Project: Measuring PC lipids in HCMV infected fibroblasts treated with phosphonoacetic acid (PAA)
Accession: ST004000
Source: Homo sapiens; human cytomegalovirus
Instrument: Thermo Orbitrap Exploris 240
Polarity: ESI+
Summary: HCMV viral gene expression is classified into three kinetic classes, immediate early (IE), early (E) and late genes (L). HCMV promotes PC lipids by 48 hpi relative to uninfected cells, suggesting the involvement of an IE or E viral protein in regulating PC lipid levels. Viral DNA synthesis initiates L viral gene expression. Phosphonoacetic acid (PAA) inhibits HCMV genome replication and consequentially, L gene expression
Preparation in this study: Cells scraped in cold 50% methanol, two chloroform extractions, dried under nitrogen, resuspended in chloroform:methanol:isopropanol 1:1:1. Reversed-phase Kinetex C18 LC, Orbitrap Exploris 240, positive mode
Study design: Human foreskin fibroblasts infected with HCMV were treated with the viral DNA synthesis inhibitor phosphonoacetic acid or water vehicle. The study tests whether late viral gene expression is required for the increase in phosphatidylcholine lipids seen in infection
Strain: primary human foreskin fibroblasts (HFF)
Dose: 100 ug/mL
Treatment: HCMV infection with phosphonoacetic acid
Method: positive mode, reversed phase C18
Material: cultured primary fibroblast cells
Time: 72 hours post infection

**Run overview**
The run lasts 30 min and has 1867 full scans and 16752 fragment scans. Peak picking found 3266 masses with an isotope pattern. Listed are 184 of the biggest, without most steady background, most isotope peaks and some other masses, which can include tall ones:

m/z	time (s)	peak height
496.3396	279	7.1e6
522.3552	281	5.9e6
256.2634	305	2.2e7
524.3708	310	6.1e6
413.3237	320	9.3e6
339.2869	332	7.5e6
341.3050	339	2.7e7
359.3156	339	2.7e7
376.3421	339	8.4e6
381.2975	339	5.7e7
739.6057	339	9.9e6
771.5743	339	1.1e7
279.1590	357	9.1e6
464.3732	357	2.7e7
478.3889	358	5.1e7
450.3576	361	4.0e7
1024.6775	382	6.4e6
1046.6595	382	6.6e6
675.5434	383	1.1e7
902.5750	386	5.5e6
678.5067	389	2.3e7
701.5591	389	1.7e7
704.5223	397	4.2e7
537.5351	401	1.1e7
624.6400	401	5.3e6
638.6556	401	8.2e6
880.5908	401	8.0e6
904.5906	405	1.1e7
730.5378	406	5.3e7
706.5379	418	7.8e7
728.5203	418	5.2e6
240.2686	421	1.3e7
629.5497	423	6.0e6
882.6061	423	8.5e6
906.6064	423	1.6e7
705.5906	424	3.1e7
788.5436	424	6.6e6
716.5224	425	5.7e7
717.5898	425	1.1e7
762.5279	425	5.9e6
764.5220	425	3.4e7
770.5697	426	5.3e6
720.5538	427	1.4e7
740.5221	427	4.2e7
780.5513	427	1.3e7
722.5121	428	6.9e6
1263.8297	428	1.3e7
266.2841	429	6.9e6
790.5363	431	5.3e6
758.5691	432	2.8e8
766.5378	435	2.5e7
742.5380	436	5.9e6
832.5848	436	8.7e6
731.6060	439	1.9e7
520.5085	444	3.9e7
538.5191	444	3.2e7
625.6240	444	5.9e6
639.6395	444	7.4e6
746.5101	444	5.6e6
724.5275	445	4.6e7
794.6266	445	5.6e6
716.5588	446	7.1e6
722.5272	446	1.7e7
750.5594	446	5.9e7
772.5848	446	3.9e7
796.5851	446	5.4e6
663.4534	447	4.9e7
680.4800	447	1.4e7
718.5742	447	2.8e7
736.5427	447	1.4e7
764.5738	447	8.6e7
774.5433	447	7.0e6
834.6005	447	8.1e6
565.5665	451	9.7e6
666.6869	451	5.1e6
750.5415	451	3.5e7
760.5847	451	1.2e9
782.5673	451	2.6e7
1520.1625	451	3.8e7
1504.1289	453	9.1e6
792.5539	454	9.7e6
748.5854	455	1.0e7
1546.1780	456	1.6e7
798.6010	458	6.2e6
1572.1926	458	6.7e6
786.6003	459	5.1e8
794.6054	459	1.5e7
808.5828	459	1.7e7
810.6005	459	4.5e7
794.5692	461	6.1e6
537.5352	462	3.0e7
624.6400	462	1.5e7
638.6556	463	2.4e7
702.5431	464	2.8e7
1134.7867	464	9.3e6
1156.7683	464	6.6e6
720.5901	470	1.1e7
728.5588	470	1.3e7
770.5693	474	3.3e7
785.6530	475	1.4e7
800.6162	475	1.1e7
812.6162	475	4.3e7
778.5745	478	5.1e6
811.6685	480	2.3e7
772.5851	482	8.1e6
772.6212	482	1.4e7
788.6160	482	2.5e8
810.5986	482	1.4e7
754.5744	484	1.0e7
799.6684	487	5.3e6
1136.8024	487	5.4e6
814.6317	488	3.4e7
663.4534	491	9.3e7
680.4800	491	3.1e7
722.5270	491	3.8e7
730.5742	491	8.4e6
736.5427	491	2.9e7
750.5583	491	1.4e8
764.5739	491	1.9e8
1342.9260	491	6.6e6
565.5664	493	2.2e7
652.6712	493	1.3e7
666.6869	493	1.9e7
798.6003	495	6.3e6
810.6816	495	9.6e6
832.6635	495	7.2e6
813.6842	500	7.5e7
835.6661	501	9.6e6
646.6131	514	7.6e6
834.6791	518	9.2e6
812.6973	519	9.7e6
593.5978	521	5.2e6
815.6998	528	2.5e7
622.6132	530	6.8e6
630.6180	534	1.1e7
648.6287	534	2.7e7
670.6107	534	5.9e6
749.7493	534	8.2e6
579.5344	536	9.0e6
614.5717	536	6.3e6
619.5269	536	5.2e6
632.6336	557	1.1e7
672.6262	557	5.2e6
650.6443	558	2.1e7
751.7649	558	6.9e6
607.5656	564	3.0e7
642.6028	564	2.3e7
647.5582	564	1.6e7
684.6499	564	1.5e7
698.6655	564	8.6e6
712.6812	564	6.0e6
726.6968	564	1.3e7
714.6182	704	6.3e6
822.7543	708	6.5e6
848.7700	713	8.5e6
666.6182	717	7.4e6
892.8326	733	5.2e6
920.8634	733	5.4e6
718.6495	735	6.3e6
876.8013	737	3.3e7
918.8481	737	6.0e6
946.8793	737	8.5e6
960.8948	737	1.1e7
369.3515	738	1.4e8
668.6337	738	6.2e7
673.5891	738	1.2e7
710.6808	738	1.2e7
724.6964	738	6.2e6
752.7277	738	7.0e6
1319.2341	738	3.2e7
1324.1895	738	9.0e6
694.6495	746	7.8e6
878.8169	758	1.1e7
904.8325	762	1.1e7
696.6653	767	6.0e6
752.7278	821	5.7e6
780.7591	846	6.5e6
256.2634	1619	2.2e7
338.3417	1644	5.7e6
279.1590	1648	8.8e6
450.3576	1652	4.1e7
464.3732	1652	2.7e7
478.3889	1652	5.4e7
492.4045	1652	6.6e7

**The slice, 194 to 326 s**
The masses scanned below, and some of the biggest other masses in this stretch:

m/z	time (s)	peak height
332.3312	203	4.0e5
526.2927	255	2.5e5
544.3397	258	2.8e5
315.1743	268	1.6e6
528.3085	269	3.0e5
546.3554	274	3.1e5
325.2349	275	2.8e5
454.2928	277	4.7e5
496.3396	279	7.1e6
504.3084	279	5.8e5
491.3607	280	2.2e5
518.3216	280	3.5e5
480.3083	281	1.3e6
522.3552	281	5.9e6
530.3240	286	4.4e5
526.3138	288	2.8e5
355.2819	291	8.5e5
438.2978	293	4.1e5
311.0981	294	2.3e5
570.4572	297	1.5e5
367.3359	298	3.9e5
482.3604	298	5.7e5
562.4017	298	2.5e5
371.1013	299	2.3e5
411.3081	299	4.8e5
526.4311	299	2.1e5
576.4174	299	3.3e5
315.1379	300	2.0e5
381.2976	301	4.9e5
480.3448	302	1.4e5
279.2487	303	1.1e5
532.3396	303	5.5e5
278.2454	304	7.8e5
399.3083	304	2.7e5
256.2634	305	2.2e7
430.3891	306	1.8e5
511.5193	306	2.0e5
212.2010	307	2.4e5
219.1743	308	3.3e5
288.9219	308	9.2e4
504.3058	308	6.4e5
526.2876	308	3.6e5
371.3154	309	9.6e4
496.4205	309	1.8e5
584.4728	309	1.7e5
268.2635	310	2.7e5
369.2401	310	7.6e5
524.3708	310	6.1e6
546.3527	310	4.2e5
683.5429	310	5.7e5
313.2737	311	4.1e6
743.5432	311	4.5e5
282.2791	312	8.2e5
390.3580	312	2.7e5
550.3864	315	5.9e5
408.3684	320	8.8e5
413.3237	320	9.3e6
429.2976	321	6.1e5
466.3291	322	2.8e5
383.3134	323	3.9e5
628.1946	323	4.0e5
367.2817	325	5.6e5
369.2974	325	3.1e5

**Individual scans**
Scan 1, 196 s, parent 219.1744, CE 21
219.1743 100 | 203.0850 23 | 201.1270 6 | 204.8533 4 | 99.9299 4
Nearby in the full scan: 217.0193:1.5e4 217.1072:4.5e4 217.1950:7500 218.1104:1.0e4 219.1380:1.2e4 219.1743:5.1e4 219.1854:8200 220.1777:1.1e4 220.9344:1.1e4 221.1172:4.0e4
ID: Ion formula probably C15H23O+.

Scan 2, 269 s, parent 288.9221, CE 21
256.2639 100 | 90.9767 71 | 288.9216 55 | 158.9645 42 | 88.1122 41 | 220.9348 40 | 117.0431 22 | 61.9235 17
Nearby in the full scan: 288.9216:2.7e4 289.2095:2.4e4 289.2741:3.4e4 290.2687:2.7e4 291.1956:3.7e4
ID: Likely inorganic or metal-containing ion. This scan alone may not settle the call. The spectrum may be mixed.

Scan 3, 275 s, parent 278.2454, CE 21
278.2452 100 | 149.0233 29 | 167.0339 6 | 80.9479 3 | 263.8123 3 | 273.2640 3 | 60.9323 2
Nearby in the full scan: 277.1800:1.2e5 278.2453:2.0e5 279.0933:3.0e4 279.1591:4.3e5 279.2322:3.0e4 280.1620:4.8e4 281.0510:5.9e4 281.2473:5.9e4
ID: Ion formula C16H33NNaO+; adduct and structure open. Another ion of the same compound would help confirm this.

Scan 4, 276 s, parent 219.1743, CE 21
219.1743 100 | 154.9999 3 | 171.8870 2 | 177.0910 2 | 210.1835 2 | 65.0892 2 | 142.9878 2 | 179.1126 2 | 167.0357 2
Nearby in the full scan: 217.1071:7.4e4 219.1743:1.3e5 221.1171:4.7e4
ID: Ion formula probably C15H23O+. This scan alone may not settle the call.

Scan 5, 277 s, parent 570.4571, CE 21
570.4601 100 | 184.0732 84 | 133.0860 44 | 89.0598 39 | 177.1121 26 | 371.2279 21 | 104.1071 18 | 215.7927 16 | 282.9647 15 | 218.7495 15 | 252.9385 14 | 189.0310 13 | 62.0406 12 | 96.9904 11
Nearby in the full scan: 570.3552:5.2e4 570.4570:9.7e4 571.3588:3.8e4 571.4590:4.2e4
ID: No confident formula. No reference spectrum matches.

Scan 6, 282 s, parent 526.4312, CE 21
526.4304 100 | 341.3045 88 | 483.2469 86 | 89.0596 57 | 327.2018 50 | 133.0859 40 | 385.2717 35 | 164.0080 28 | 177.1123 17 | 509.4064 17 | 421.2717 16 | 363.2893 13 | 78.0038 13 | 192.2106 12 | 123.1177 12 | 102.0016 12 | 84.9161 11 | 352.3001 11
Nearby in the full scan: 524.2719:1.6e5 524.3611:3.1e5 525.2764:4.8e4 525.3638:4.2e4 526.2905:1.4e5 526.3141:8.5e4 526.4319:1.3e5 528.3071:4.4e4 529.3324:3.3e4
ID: Ion C27H60NO8+, likely [M+NH4]+ of C27H56O8; structure open. The spectrum may be mixed.

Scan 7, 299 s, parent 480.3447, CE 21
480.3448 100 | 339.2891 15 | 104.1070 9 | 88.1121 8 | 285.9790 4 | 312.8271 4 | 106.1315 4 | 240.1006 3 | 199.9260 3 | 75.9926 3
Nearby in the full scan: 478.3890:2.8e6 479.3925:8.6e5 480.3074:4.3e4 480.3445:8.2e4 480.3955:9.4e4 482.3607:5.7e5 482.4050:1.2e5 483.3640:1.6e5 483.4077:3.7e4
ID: Ion formula probably C24H51NO6P+. The spectrum may be mixed.
Peak formulas, by exact mass: 88.1121 C5H14N+; 104.1070 C5H14NO+; 339.2891 C21H39O3+; 480.3448 precursor

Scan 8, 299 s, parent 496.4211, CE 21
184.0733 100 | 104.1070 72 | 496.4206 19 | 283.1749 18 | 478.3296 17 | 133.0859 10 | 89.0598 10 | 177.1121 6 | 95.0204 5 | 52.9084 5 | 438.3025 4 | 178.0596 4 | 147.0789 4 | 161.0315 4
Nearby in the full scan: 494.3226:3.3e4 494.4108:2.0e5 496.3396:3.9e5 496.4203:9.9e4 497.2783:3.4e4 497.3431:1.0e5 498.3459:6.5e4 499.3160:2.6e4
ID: No confident formula. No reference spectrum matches. The spectrum may be mixed.

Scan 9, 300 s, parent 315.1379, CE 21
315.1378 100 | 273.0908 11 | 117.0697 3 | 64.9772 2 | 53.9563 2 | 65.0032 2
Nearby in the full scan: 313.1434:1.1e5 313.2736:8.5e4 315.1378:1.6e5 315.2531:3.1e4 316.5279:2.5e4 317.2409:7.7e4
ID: Ion formula probably C22H19O2+. This scan alone may not settle the call.
Peak formulas, by exact mass: 65.0032 C4HO+; 117.0697 C9H9+; 273.0908 C19H13O2+; 315.1378 precursor

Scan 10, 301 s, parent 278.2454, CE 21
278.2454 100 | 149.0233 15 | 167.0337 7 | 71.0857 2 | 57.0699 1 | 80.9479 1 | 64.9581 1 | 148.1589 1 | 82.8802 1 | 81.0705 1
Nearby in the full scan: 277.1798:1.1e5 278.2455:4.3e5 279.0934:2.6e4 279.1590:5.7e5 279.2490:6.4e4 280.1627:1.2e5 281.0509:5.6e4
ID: Ion formula probably C16H33NNaO+. Another ion of the same compound would help confirm this.

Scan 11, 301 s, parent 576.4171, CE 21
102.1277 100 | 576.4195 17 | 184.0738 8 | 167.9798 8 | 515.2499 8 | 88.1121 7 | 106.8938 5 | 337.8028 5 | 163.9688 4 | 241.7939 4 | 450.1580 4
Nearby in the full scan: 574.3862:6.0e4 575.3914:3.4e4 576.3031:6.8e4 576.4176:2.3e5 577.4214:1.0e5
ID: Formula candidates: C34H59NO4P+ 0.32. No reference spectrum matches.

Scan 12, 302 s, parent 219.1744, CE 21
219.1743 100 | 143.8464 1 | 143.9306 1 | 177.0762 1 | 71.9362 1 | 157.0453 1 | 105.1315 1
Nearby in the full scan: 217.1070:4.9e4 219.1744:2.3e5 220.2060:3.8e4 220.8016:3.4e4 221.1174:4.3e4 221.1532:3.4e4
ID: Ion formula probably C15H23O+. This scan alone may not settle the call.

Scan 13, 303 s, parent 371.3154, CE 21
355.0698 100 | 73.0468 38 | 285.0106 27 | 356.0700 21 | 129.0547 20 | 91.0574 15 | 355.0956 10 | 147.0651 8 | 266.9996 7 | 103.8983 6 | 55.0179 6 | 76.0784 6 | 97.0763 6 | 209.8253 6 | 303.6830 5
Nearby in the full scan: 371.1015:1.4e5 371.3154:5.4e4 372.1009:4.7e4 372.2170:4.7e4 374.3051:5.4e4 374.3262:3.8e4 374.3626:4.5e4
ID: Likely siloxane background ion. The spectrum may be mixed.

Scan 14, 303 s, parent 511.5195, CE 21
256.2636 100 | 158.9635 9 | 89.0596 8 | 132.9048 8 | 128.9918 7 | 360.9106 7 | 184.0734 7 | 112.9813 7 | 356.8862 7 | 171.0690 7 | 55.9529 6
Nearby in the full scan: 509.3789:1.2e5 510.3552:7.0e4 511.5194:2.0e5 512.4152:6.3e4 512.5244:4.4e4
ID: This mass peaks at the same time as that of scan 3, and together they fit one molecule, C16H33NO, as [M+Na]+ there and [2M+H]+ here. The ion is then C32H67N2O2+.
Peak formulas, by exact mass: 256.2636 C16H34NO+

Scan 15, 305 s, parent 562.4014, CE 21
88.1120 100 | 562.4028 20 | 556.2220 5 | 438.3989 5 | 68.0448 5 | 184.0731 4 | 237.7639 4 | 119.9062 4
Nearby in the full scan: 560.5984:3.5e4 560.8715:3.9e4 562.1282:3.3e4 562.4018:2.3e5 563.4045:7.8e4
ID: Formula candidates: C33H57NO4P+ 0.18. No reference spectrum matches.

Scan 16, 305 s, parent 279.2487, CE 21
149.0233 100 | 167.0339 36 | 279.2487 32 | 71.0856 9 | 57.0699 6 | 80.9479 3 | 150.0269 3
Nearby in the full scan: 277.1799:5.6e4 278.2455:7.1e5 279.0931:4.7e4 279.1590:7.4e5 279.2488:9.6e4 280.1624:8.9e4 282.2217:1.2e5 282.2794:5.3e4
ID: No confident formula. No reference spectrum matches. The spectrum may be mixed.

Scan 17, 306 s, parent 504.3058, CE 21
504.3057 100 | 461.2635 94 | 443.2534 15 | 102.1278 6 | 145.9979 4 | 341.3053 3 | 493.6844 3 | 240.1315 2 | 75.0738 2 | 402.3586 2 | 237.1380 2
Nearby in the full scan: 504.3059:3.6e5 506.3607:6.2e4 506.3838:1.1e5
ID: [M+Na]+ of LPE 18:0, C23H48NO7P.
Peak formulas, by exact mass: 102.1278 C6H16N+; 443.2534 C21H41NaO6P+; 461.2635 C21H43NaO7P+; 504.3057 precursor

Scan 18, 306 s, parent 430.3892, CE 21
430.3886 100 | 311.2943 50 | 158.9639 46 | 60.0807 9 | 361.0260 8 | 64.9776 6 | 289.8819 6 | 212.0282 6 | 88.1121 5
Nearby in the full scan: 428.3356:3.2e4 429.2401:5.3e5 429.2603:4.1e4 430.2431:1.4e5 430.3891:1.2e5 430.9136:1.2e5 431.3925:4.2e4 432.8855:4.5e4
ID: No confident formula. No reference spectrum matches. The spectrum may be mixed.

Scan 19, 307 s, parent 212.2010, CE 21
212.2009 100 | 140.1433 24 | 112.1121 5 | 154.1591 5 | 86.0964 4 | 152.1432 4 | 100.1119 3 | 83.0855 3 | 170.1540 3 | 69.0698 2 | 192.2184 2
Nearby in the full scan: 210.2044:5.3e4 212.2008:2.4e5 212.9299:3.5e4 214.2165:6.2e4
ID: Ion formula C13H26NO+; adduct and structure open.
Peak formulas, by exact mass: 69.0698 C5H9+; 83.0855 C6H11+; 86.0964 C5H12N+; 100.1119 C6H14N+; 112.1121 C7H14N+; 140.1433 C9H18N+; 152.1432 C10H18N+; 154.1591 C10H20N+; 170.1540 C10H20NO+; 212.2009 precursor

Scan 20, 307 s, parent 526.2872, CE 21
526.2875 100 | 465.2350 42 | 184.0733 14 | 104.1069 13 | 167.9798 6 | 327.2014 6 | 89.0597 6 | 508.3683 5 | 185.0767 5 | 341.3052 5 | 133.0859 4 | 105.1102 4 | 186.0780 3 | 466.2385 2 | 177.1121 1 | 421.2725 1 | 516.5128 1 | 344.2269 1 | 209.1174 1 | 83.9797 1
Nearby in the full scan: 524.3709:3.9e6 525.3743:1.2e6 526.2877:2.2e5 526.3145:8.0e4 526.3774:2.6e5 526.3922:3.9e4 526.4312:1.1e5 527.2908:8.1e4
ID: Appears at about the same time as scan 17, and together they fit one molecule, C23H48NO7P, as [M+Na]+ there and [M+2Na-H]+ here. Without that clue: No confident formula. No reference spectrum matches. The spectrum may be mixed.

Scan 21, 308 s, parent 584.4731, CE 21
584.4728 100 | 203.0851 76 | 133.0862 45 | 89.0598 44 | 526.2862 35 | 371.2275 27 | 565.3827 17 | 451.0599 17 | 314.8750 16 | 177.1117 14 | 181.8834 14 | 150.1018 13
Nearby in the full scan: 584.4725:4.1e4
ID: Ion formula probably C30H66NO9+.

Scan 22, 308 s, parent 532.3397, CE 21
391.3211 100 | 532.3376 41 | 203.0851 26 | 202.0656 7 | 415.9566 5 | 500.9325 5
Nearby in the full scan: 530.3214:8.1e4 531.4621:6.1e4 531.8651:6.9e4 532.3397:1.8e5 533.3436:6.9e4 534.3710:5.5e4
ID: [M+H]+ of LPE 22:3, C27H50NO7P (rule-based lipid annotation).
Peak formulas, by exact mass: 202.0656 C15H8N+; 203.0851 C16H11+; 391.3211 C25H43O3+; 532.3376 precursor

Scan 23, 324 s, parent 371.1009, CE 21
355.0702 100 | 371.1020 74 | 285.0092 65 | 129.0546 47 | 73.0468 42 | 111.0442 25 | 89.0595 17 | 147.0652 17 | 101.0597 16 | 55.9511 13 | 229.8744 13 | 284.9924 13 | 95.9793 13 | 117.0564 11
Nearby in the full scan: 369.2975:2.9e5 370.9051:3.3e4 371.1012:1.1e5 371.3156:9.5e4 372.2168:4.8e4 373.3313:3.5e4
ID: Likely siloxane background ion. The spectrum may be mixed.

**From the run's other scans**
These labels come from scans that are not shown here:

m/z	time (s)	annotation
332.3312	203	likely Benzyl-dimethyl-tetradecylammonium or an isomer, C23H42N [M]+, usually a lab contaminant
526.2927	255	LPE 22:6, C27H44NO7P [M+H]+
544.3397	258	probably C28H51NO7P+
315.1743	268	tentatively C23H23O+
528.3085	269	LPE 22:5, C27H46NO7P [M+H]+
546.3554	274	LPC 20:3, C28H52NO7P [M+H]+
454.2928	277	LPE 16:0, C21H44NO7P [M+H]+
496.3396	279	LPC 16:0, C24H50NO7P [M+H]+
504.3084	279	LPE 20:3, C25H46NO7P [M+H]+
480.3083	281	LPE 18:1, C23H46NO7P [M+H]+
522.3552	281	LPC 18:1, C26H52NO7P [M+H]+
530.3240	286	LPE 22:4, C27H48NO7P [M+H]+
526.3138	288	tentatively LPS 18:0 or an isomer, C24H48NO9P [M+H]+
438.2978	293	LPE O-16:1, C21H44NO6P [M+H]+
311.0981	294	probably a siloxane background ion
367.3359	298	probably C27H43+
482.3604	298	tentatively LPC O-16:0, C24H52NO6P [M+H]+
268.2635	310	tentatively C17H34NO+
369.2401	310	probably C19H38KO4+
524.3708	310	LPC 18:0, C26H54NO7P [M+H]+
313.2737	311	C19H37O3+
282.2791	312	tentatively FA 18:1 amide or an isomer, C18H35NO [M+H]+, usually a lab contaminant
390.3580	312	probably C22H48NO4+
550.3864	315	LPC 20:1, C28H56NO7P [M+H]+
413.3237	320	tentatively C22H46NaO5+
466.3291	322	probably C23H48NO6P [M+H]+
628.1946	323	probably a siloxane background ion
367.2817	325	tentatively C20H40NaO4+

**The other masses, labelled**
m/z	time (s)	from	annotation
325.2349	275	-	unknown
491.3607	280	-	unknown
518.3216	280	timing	probably [M+Na]+ of the molecule that gives 496.3396 (LPC 16:0)
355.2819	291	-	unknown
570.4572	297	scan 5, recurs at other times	unknown (perhaps background, or a peak's tail)
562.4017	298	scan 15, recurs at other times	unknown (perhaps background, or a peak's tail)
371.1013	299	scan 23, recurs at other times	probably a siloxane background ion (perhaps background, or a peak's tail)
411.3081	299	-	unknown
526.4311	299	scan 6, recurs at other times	probably C27H56O8 [M+NH4]+ (the spectrum may be mixed) (perhaps background, or a peak's tail)
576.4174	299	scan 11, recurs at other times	unknown (perhaps background, or a peak's tail)
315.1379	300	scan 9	tentatively C22H19O2+
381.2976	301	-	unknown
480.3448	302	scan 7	tentatively C24H51NO6P+ (the spectrum may be mixed)
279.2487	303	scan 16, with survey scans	probably an isotope peak of 278.2454
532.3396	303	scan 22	LPE 22:3, C27H50NO7P [M+H]+
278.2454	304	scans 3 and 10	probably C16H33NNaO+, which with 256.2634 and 511.5193 fits [M+Na]+ of C16H33NO
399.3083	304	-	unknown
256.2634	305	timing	probably [M+H]+ of the molecule that gives 278.2454 (C16H33NO)
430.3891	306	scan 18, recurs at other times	unknown (perhaps background, or a peak's tail)
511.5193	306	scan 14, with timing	probably [2M+H]+ of the molecule that gives 278.2454 (C16H33NO)
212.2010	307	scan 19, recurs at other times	C13H26NO+ (perhaps background, or a peak's tail)
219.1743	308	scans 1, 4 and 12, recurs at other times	tentatively C15H23O+ (perhaps background, or a peak's tail)
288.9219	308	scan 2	probably an inorganic or metal-containing ion
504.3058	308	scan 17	LPE 18:0, C23H48NO7P [M+Na]+
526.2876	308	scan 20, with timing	probably [M+2Na-H]+ of the molecule that gives 504.3058 (LPE 18:0)
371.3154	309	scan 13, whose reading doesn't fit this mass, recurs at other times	unknown (perhaps background, or a peak's tail)
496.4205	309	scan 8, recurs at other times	unknown (perhaps background, or a peak's tail)
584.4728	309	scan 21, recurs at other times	tentatively C30H66NO9+ (perhaps background, or a peak's tail)
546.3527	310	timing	probably [M+Na]+ of the molecule that gives 524.3708 (LPC 18:0)
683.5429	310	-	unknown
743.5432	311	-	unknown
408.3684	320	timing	probably [M+NH4]+ of the molecule that gives 413.3237 (tentatively C22H46O5)
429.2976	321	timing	probably [M+K]+ of the molecule that gives 413.3237 (tentatively C22H46O5)
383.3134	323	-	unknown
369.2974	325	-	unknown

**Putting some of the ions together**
- At 279 s, 2 masses probably come from one molecule, LPC 16:0 (C24H50NO7P): 496.3396 [M+H]+ and 518.3216 [M+Na]+.
- At 304 s, 3 masses probably come from one molecule, C16H33NO: 278.2454 [M+Na]+, 256.2634 [M+H]+ and 511.5193 [2M+H]+.
- At 308 s, 2 masses probably come from one molecule, LPE 18:0 (C23H48NO7P): 504.3058 [M+Na]+ and 526.2876 [M+2Na-H]+.
- At 310 s, 2 masses probably come from one molecule, LPC 18:0 (C26H54NO7P): 524.3708 [M+H]+ and 546.3527 [M+Na]+.
- At 320 s, 3 masses probably come from one molecule, C22H46O5: 413.3237 [M+Na]+, 408.3684 [M+NH4]+ and 429.2976 [M+K]+.